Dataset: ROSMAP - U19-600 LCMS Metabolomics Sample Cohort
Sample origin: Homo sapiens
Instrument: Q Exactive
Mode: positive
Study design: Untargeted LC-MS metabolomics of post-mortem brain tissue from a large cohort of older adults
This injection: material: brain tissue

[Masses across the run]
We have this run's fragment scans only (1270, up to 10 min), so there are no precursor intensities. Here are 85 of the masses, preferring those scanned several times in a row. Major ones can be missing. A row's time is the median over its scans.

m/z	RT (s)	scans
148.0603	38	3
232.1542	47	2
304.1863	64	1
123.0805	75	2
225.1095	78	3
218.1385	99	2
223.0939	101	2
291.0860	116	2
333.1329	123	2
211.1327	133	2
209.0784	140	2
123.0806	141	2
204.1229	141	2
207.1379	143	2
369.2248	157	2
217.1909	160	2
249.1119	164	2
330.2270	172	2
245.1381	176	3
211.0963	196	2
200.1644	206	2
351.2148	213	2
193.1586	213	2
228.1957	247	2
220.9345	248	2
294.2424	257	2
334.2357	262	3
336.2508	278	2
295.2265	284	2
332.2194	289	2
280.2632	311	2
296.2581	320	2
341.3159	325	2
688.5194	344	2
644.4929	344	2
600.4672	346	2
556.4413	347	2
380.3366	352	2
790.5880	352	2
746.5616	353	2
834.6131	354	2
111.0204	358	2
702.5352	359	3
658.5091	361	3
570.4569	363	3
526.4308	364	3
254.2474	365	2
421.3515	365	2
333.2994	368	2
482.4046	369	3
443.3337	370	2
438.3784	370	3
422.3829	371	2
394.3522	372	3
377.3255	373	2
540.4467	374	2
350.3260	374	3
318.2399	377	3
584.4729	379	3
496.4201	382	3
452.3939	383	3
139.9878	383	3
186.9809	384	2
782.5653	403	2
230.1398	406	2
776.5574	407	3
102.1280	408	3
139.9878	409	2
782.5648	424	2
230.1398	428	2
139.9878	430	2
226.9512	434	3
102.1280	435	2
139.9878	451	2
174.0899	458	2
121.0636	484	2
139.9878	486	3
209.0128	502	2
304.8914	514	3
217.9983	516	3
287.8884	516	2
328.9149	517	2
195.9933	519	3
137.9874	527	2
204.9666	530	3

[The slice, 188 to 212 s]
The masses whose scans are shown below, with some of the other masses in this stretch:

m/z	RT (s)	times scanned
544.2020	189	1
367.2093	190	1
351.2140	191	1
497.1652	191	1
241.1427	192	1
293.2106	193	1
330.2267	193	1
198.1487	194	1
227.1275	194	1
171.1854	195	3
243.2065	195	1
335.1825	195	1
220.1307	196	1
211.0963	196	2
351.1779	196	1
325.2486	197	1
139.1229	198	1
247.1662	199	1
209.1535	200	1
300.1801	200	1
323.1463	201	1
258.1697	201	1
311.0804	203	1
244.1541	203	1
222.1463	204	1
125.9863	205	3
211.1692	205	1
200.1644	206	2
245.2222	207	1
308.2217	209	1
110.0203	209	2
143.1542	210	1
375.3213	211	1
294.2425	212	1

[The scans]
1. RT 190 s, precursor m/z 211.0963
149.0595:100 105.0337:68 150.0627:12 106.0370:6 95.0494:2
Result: [M+H]+ of C11H14O4, probably 2-(2-Hydroxyethoxy)ethyl benzoate, O=C(OCCOCCO)c1ccccc1.
Possible structures for C11H14O4 [M+H]+ (probability):
2-(2-Hydroxyethoxy)ethyl benzoate, O=C(OCCOCCO)c1ccccc1 76%
something else 24%
Peak formulas, by exact mass:
105.0337 C7H5O+ benzoyl
149.0595 C9H9O2+ (*CCOC(=O)c1ccccc1)

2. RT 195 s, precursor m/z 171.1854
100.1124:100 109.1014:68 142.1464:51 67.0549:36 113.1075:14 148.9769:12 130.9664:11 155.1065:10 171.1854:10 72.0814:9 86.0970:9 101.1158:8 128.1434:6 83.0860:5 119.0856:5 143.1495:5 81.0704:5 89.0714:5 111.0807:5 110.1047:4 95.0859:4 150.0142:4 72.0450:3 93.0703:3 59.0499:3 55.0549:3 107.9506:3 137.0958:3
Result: C10H23N2+; most likely C10H22N2 as [M+H]+. No structure assigned.
Peak formulas, by exact mass:
67.0549 C5H7+
72.0814 C4H10N+ loss of C6H13N
81.0704 C6H9+
83.0860 C6H11+ loss of C4H12N2
86.0970 C5H12N+ loss of C5H11N
100.1124 C6H14N+ loss of C4H9N
113.1075 C6H13N2+ loss of C4H10
128.1434 C8H18N+ loss of C2H5N
171.1854 C10H23N2+ (precursor)

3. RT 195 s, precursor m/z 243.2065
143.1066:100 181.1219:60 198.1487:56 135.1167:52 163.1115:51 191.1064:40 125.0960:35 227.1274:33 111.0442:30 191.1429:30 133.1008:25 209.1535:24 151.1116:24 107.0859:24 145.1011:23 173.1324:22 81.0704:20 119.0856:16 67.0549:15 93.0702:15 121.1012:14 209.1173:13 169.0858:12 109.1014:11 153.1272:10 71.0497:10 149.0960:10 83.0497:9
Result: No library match. No confident formula. Losses from the precursor: C2H7N to 198.1487. Small ions: 153.1272 C10H17O+, 143.1066 C8H15O2+, 135.1167 C10H15+, 125.0960 C8H13O+, 121.1012 C9H13+, 109.1014 C8H13+, 83.0497 C5H7O+, 81.0704 C6H9+, 71.0497 C4H7O+.

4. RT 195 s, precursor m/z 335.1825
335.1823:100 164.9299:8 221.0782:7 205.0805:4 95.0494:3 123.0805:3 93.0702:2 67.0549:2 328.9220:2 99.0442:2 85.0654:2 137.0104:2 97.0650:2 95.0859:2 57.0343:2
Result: Ion formula probably C17H28NaO5+. This ion alone may not settle the call.
Peak formulas, by exact mass:
57.0343 C3H5O+
67.0549 C5H7+
85.0654 C5H9O+
93.0702 C7H9+
95.0494 C6H7O+
95.0859 C7H11+
97.0650 C6H9O+
99.0442 C5H7O2+
123.0805 C8H11O+
221.0782 C10H14NaO4+
335.1823 C17H28NaO5+ (precursor)

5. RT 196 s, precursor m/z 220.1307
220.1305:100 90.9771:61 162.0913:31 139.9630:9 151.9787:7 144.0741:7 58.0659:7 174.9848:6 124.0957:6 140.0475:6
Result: Likely inorganic or metal-containing ion. A better scan would help confirm this.

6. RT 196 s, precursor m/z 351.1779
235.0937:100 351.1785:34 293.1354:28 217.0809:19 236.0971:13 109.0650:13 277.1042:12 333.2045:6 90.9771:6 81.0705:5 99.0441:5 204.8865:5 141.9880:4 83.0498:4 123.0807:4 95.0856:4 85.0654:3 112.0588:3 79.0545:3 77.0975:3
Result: C17H28NaO6+; most likely C17H28O6 as [M+Na]+. No structure assigned.
Peak formulas, by exact mass:
81.0705 C6H9+
99.0441 C5H7O2+
109.0650 C7H9O+
235.0937 C11H16NaO4+
277.1042 C13H18NaO5+ loss of C4H10O
293.1354 C14H22NaO5+ loss of C3H6O
351.1785 C17H28NaO6+ (precursor)

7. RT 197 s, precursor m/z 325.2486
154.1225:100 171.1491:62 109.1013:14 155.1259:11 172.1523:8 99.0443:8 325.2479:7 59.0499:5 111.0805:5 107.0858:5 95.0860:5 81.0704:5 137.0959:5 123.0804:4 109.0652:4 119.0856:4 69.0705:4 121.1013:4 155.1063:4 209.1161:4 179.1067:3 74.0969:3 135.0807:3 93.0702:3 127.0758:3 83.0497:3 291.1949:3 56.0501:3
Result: C18H33N2O3+; most likely C18H32N2O3 as [M+H]+. No structure assigned.
Peak formulas, by exact mass:
59.0499 C3H7O+
69.0705 C5H9+
81.0704 C6H9+
95.0860 C7H11+
99.0443 C5H7O2+
107.0858 C8H11+
109.0652 C7H9O+
109.1013 C8H13+
111.0805 C7H11O+
119.0856 C9H11+
121.1013 C9H13+
123.0804 C8H11O+
137.0959 C9H13O+
154.1225 C9H16NO+
171.1491 C9H19N2O+
325.2479 C18H33N2O3+ (precursor)

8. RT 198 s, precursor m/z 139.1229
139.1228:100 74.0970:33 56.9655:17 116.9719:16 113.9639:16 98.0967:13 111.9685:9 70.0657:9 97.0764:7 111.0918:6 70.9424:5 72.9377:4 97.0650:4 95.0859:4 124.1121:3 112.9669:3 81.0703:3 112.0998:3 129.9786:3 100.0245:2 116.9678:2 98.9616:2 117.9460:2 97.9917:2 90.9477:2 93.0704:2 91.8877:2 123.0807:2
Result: Ion formula probably C8H15N2+. The call may need more than this one scan.

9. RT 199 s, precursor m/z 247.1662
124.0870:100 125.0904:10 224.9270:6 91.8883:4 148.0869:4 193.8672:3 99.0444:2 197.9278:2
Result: Ion formula probably C12H19N6+.
Peak formulas, by exact mass:
124.0870 C6H10N3+
148.0869 C8H10N3+ loss of C4H9N3

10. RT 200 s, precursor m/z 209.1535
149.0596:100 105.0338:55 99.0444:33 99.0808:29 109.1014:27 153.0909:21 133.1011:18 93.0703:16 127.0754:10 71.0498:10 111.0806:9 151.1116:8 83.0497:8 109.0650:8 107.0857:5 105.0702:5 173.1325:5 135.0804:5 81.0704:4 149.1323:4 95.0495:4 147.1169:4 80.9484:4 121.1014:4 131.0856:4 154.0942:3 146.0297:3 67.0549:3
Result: C13H21O2+; most likely C13H20O2 as [M+H]+. No structure assigned.
Peak formulas, by exact mass:
71.0498 C4H7O+
81.0704 C6H9+
83.0497 C5H7O+
93.0703 C7H9+
99.0444 C5H7O2+
99.0808 C6H11O+
105.0338 C7H5O+
105.0702 C8H9+
107.0857 C8H11+
109.0650 C7H9O+
109.1014 C8H13+
111.0806 C7H11O+ loss of C6H10O
127.0754 C7H11O2+ loss of C6H10
133.1011 C10H13+ loss of C3H8O2
135.0804 C9H11O+ loss of C4H10O
151.1116 C10H15O+ loss of C3H6O
153.0909 C9H13O2+ loss of C4H8
173.1325 C13H17+ loss of 2 H2O

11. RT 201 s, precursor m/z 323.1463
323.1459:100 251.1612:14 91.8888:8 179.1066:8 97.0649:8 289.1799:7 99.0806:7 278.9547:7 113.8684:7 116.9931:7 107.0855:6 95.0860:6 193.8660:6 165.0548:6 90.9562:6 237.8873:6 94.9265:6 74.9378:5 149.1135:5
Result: Ion formula probably C15H24NaO6+. A better scan would help confirm this.

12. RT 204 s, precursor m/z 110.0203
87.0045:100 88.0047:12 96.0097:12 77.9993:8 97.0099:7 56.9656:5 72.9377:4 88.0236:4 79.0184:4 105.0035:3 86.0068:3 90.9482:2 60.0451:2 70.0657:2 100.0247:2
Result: Likely inorganic or metal-containing ion. A better scan would help confirm this.

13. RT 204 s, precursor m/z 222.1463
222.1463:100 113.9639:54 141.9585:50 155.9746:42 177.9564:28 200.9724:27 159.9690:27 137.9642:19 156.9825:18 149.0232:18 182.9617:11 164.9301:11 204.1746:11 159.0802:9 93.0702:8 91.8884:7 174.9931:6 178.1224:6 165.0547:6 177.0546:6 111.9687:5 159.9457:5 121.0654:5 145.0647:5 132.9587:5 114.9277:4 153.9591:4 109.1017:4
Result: Likely inorganic or metal-containing ion.

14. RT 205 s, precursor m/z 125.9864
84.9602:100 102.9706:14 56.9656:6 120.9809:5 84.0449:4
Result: Reads as calcium adduct ion (CaC3H4NO2+).

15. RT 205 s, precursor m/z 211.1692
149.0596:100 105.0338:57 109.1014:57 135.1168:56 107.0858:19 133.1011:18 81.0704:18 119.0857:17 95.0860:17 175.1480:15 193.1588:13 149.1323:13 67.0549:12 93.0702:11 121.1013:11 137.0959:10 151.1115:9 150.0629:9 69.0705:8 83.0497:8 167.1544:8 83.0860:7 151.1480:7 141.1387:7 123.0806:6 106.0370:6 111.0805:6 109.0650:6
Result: C13H23O2+; most likely C13H22O2 as [M+H]+. No structure assigned.
Peak formulas, by exact mass:
67.0549 C5H7+
69.0705 C5H9+
81.0704 C6H9+
83.0497 C5H7O+
83.0860 C6H11+
93.0702 C7H9+
95.0860 C7H11+
107.0858 C8H11+
109.0650 C7H9O+
109.1014 C8H13+
111.0805 C7H11O+
121.1013 C9H13+ loss of C4H10O2
123.0806 C8H11O+ loss of C5H12O
133.1011 C10H13+
135.1168 C10H15+ loss of C3H8O2
137.0959 C9H13O+ loss of C4H10O
149.1323 C11H17+ loss of C2H6O2
151.1115 C10H15O+ loss of C3H8O
151.1480 C11H19+ loss of C2H4O2
175.1480 C13H19+ loss of 2 H2O
193.1588 C13H21O+ loss of H2O

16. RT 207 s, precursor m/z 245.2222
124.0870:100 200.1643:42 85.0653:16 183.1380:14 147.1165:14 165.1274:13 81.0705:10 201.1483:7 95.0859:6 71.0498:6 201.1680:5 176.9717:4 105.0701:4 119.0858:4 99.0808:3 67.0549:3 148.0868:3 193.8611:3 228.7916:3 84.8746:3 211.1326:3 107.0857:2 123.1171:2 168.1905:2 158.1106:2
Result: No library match. No confident formula. Losses from the precursor: C2H7N to 200.1643. Small ions: 85.0653 C5H9O+.

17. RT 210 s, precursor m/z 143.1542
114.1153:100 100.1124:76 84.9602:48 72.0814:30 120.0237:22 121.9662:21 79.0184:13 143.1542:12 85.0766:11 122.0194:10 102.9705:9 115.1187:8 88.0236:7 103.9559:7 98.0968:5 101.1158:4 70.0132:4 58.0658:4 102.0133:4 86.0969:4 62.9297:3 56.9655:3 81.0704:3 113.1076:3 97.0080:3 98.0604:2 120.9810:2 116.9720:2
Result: C8H19N2+; most likely C8H18N2 as [M+H]+. No structure assigned.
Peak formulas, by exact mass:
58.0658 C3H8N+ loss of C5H11N
72.0814 C4H10N+ loss of C4H9N
85.0766 C4H9N2+ loss of C4H10
98.0968 C6H12N+ loss of C2H7N
100.1124 C6H14N+ loss of C2H5N
143.1542 C8H19N2+ (precursor)

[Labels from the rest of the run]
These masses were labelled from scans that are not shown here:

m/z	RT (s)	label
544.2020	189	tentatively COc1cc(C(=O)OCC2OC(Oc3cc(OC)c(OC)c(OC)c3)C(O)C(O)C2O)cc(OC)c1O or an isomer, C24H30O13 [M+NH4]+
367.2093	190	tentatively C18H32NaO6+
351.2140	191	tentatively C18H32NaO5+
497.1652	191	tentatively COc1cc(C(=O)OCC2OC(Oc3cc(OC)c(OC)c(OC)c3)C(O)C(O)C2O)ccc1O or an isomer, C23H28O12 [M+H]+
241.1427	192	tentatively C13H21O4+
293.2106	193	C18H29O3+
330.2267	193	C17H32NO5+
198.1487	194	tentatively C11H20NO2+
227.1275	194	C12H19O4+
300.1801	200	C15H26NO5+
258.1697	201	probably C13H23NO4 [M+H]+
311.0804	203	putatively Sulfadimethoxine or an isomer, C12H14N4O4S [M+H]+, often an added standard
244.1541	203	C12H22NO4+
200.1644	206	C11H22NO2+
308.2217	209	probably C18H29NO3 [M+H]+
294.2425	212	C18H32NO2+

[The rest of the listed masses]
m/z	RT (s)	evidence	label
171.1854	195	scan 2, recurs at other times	probably C10H22N2 [M+H]+ (perhaps background, or a peak's tail)
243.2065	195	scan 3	not assigned
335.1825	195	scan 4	tentatively C17H28NaO5+
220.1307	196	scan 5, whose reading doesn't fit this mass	not assigned
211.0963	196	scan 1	likely 2-(2-Hydroxyethoxy)ethyl benzoate, C11H14O4 [M+H]+, usually a lab contaminant
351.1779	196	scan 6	probably C17H28O6 [M+Na]+
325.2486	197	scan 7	probably C18H32N2O3 [M+H]+
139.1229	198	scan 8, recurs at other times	tentatively C8H15N2+ (perhaps background, or a peak's tail)
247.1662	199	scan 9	tentatively C12H19N6+
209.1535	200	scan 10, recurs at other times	probably C13H20O2 [M+H]+ (perhaps background, or a peak's tail)
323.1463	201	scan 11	tentatively C15H24NaO6+
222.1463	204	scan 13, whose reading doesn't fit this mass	not assigned
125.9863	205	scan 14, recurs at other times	probably a calcium adduct ion (perhaps background, or a peak's tail)
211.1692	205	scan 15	probably C13H22O2 [M+H]+
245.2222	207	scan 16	not assigned
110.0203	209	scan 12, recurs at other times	probably an inorganic or metal-containing ion (perhaps background, or a peak's tail)
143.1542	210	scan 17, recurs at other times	probably C8H18N2 [M+H]+ (perhaps background, or a peak's tail)
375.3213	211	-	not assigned